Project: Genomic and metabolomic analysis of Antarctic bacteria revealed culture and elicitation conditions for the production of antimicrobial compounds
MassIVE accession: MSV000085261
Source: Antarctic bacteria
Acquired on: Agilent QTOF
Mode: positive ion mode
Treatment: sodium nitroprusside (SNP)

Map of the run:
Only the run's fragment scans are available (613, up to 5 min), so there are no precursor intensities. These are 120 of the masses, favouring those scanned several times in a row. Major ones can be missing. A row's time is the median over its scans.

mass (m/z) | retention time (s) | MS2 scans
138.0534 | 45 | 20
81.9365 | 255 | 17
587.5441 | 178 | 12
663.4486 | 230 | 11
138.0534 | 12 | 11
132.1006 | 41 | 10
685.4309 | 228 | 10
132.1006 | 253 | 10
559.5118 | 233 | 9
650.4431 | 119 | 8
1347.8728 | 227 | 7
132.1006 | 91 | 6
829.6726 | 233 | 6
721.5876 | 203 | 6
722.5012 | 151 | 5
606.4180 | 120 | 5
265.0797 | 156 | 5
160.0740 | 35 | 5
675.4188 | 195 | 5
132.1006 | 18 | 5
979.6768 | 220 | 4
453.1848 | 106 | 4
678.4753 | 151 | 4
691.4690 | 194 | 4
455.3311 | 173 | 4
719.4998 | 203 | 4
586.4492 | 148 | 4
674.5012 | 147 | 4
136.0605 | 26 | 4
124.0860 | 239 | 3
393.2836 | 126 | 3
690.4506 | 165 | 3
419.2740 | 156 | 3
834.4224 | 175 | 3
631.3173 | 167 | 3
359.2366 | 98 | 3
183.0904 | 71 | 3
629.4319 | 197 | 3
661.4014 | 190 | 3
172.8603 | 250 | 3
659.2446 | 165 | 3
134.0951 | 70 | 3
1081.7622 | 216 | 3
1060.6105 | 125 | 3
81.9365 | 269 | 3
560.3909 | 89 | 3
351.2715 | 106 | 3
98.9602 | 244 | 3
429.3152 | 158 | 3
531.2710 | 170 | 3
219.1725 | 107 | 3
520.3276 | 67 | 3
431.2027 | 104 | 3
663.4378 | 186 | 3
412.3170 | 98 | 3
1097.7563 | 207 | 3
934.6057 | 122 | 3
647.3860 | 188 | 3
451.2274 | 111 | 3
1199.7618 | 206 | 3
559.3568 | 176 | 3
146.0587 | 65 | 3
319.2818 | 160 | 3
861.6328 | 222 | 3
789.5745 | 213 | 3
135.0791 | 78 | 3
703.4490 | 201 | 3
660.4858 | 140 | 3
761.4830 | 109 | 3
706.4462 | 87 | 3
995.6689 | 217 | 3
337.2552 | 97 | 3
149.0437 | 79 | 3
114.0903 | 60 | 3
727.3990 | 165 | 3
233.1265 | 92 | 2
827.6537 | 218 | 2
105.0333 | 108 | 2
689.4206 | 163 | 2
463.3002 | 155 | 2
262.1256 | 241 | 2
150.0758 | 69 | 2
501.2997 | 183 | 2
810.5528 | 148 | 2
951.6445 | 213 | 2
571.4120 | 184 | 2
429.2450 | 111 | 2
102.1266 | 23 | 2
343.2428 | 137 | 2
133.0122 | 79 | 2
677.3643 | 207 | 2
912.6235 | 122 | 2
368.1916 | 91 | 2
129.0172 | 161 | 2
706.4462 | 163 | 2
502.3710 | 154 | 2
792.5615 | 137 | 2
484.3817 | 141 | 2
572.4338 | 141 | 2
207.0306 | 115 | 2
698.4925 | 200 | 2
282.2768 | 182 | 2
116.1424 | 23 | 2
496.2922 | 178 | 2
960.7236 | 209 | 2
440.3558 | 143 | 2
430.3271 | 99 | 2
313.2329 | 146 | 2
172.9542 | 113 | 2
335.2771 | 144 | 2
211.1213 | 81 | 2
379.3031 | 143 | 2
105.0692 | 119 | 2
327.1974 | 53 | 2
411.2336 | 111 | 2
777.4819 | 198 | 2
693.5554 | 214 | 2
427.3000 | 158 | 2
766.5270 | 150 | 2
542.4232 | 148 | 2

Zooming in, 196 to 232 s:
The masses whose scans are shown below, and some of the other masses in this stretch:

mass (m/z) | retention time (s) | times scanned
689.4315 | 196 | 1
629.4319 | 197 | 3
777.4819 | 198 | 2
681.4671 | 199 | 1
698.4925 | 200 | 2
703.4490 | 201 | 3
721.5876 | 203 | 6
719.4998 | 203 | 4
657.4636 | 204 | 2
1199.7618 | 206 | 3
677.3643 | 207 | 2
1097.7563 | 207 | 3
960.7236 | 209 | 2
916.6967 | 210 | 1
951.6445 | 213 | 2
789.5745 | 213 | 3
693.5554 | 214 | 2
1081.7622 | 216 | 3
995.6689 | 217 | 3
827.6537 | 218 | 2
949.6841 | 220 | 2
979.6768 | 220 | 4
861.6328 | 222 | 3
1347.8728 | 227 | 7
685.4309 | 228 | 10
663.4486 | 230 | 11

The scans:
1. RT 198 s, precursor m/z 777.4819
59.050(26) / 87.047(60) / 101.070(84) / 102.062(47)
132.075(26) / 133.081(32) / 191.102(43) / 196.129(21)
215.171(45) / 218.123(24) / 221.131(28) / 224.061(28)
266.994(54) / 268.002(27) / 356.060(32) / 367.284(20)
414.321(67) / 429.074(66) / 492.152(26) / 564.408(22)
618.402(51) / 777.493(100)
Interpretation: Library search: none. No confident formula. Low-mass fragments fit 101.070 C4H9N2O+, 59.050 C3H7O+.

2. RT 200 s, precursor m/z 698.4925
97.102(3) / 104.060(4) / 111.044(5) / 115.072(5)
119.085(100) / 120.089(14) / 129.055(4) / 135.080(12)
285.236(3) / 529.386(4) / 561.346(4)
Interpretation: Tentative composition C42H68NO7+. A better scan would help confirm this. (p = 0.71).
Possible structures for C42H64O7 [M+NH4]+ (probability):
  CCCCCCCCCCCCCCCCCC(=O)OCC(O)C1OC(c2ccc(C)c(C)c2)OC2COC(c3ccc(C)c(C)c3)OC21 0.21
  not listed 0.79
Annotated peaks:
  135.080 C9H11O+
  129.055 C6H9O3+
  119.085 C9H11+
  111.044 C6H7O2+

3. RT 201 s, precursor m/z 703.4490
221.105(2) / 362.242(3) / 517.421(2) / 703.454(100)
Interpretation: C42H64NaO7+; most likely C42H64O7 as [M+Na]+. No structure assigned. A better scan would help confirm this. (p = 0.78).
Possible structures for C42H64O7 [M+Na]+ (probability):
  CCCCCCCCCCCCCCCCCC(=O)OCC(O)C1OC(c2ccc(C)c(C)c2)OC2COC(c3ccc(C)c(C)c3)OC21 0.35
  not listed 0.65

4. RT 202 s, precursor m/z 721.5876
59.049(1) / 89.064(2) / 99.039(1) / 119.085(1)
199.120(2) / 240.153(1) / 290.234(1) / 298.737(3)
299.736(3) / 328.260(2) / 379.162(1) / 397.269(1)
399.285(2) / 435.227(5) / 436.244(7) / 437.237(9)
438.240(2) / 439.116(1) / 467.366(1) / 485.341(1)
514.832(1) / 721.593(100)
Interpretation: Tentative composition C51H77O2+. A better scan would help confirm this.

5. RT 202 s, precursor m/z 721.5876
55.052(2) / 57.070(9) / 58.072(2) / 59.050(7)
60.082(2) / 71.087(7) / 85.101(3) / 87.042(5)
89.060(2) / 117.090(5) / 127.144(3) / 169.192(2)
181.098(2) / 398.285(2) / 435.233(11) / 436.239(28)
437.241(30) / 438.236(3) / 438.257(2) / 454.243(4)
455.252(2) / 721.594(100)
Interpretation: Tentative composition C51H77O2+. A better scan would help confirm this.

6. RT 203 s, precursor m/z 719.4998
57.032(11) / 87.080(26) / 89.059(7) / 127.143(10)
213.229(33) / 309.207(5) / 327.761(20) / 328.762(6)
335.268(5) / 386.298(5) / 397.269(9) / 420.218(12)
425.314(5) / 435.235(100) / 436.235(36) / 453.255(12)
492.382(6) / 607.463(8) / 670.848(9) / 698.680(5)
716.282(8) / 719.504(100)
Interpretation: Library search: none. No confident formula. Low-mass fragments fit 89.059 C4H9O2+, 57.032 C3H5O+.

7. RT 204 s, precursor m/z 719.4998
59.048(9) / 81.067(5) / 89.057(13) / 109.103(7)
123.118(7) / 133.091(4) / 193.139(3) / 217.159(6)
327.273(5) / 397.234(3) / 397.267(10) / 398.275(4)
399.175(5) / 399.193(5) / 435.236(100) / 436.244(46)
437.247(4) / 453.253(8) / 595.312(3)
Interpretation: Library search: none. No confident formula. Low-mass fragments fit 123.118 C9H15+, 59.048 C3H7O+.

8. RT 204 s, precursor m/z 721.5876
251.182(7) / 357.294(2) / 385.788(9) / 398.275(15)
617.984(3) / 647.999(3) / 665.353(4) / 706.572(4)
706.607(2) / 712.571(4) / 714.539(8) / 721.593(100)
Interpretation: Tentative composition C51H77O2+. A better scan would help confirm this.

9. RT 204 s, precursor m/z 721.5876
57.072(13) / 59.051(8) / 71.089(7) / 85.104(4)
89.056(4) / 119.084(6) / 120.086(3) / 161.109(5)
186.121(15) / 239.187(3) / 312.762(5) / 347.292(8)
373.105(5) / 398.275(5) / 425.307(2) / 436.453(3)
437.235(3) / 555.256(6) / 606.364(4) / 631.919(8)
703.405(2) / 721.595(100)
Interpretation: Tentative composition C51H77O2+. A better scan would help confirm this.

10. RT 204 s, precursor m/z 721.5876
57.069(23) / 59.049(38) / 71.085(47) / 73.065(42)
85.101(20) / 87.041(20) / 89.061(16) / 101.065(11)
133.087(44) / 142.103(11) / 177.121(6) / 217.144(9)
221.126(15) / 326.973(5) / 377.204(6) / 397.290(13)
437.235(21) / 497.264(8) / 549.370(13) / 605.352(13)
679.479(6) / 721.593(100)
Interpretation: Tentative composition C51H77O2+. A better scan would help confirm this.

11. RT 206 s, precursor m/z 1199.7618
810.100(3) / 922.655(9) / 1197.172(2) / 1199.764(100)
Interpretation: Tentatively Antioxidant 1010, CC(C)(C)c1cc(CCC(=O)OCC(COC(=O)CCc2cc(C(C)(C)C)c(O)c(C(C)(C)C)c2)(COC(=O)CCc2cc(C(C)(C)C)c(O)c(C(C)(C)C)c2)COC(=O)CCc2cc(C(C)(C)C)c(O)c(C(C)(C)C)c2)cc(C(C)(C)C)c1O (C73H108O12, [M+Na]+). A better scan would help confirm this. (p = 0.64).
Possible structures for C73H108O12 [M+Na]+ (probability):
  Antioxidant 1010, CC(C)(C)c1cc(CCC(=O)OCC(COC(=O)CCc2cc(C(C)(C)C)c(O)c(C(C)(C)C)c2)(COC(=O)CCc2cc(C(C)(C)C)c(O)c(C(C)(C)C)c2)COC(=O)CCc2cc(C(C)(C)C)c(O)c(C(C)(C)C)c2)cc(C(C)(C)C)c1O 0.64
  not listed 0.36

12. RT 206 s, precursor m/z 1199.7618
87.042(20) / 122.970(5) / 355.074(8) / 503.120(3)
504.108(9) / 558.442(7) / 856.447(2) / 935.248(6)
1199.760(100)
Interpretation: Composition C73H108NaO12+; not identified further. A better scan would help confirm this.

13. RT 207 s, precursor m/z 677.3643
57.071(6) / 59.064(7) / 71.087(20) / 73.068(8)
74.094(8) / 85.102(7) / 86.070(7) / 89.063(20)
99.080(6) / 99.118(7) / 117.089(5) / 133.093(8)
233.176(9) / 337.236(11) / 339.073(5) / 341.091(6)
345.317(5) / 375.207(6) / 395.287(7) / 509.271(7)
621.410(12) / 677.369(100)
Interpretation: Tentative composition C41H49N4O5+. A better scan would help confirm this. (p = 0.69).
Annotated peaks:
  677.369 precursor
  395.287 C22H39N2O4+
  341.091 C21H13N2O3+
  99.080 C6H11O+
  86.070 C3H8N3+
  85.102 C6H13+
  71.087 C5H11+

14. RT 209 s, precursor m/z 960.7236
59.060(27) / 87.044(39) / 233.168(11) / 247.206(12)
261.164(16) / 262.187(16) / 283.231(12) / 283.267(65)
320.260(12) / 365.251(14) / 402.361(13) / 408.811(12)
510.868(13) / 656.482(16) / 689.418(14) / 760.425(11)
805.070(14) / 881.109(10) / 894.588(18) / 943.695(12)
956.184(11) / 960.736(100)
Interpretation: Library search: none. No confident formula. Precursor loses NH3 to 943.695. Low-mass fragments fit 87.044 C4H7O2+, 59.060 C2H7N2+.

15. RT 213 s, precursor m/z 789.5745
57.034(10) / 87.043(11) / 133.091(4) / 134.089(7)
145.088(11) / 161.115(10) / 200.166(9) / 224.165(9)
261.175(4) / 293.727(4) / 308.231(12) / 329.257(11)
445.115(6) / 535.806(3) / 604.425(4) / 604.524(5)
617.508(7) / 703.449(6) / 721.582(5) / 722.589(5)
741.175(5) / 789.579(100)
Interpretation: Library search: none. No confident formula. Low-mass fragments fit 87.043 C4H7O2+, 57.034 C3H5O+.

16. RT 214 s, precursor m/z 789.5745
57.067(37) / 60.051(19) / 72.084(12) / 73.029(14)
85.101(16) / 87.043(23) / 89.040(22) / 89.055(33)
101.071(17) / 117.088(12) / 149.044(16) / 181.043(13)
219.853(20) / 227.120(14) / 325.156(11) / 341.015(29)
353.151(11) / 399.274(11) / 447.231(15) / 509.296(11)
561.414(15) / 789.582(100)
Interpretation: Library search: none. No confident formula. Low-mass fragments fit 101.071 C4H9N2O+, 87.043 C4H7O2+, 85.101 C6H13+, 73.029 C3H5O2+.

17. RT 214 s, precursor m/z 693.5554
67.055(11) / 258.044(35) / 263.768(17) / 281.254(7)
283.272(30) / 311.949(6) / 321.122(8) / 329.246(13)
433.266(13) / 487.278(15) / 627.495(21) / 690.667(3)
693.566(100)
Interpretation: Tentative composition C40H78NaO7+. A better scan would help confirm this.

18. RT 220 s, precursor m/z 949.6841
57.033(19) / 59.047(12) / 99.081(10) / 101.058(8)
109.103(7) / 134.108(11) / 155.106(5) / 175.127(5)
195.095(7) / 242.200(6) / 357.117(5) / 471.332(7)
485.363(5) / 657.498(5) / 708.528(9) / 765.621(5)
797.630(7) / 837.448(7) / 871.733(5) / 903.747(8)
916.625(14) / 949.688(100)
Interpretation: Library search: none. No confident formula. Low-mass fragments fit 59.047 C3H7O+, 57.033 C3H5O+.

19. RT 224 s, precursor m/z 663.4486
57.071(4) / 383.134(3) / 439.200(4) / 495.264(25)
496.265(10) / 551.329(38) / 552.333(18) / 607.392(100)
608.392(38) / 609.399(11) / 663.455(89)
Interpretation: [M+H]+ of C42H63O4P. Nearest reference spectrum Tris(2,4-di-tert-butylphenyl)phosphate, CC(C)(C)c1ccc(OP(=O)(Oc2ccc(C(C)(C)C)cc2C(C)(C)C)Oc2ccc(C(C)(C)C)cc2C(C)(C)C)c(C(C)(C)C)c1; the fit is partial, so an isomer is as likely. Class: Organic phosphoric acids and derivatives.
Annotated peaks:
  663.455 precursor
  609.399 C38H58O4P+
  607.392 C38H56O4P+
  551.329 C34H48O4P+
  495.264 C30H40O4P+
  439.200 C26H32O4P+

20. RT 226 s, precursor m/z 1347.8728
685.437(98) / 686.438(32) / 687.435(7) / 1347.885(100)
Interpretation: Comes out with scan 19, and together they fit one molecule, C42H63O4P, as [M+H]+ there and [2M+Na]+ here. So this ion is probably C84H126NaO8P2+.

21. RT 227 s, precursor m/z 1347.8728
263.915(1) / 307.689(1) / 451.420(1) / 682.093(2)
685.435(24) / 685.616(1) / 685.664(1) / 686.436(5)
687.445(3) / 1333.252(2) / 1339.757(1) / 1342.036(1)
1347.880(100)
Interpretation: Appears at about the same time as scan 19, and together they fit one molecule, C42H63O4P, as [M+H]+ there and [2M+Na]+ here. The ion is then C84H126NaO8P2+.

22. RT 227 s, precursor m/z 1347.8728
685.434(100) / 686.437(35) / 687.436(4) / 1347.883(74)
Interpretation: Elutes with scan 19, and together they fit one molecule, C42H63O4P, as [M+H]+ there and [2M+Na]+ here. The ion is then C84H126NaO8P2+.

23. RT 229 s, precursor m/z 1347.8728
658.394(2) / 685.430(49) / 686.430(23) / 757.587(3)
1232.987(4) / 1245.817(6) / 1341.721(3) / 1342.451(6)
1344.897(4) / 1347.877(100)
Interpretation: Comes out with scan 19, and the two masses fit one molecule, C42H63O4P, as [M+H]+ there and [2M+Na]+ here. So this ion is probably C84H126NaO8P2+.

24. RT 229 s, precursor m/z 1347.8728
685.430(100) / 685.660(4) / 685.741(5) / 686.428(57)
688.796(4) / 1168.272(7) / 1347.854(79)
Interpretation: Comes out with scan 19, and the two masses fit one molecule, C42H63O4P, as [M+H]+ there and [2M+Na]+ here. So this ion is probably C84H126NaO8P2+.

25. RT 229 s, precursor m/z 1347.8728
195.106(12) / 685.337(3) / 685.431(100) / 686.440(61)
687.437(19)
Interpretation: Comes out with scan 19, and the two masses fit one molecule, C42H63O4P, as [M+H]+ there and [2M+Na]+ here. So this ion is probably C84H126NaO8P2+.

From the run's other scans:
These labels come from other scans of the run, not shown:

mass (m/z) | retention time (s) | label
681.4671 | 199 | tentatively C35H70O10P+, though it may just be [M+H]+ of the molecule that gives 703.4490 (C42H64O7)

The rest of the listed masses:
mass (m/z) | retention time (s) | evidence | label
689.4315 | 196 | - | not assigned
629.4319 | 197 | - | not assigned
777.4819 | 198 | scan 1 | not assigned
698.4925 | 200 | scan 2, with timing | probably [M+NH4]+ of the molecule that gives 703.4490 (C42H64O7)
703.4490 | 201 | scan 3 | probably C42H64O7 [M+Na]+
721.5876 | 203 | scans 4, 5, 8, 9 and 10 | tentatively C51H77O2+
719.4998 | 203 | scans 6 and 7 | not assigned
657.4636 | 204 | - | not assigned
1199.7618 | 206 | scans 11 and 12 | tentatively Antioxidant 1010, C73H108O12 [M+Na]+, usually a lab contaminant
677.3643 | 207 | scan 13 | tentatively C41H49N4O5+
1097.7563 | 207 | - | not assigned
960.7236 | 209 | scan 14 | not assigned
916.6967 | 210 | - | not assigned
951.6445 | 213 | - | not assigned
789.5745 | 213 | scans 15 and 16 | not assigned
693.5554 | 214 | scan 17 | tentatively C40H78NaO7+
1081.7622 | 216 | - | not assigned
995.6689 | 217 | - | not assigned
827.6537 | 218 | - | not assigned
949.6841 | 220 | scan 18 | not assigned
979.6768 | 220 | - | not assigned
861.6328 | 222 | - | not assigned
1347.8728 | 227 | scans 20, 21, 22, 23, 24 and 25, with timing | probably [2M+Na]+ of the molecule that gives 663.4486 (tentatively Tris(2,4-di-tert-butylphenyl)phosphate or an isomer), usually a lab contaminant
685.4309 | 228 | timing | probably [M+Na]+ of the molecule that gives 663.4486 (tentatively Tris(2,4-di-tert-butylphenyl)phosphate or an isomer), usually a lab contaminant
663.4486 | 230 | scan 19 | tentatively Tris(2,4-di-tert-butylphenyl)phosphate or an isomer, C42H63O4P [M+H]+, usually a lab contaminant

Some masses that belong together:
- At 201 s, 2 masses probably come from one molecule, C42H64O7: 703.4490 [M+Na]+ and 698.4925 [M+NH4]+.
- At 230 s, 3 masses probably come from one molecule, tentatively Tris(2,4-di-tert-butylphenyl)phosphate or an isomer (C42H63O4P), usually a lab contaminant: 663.4486 [M+H]+, 685.4309 [M+Na]+ and 1347.8728 [2M+Na]+.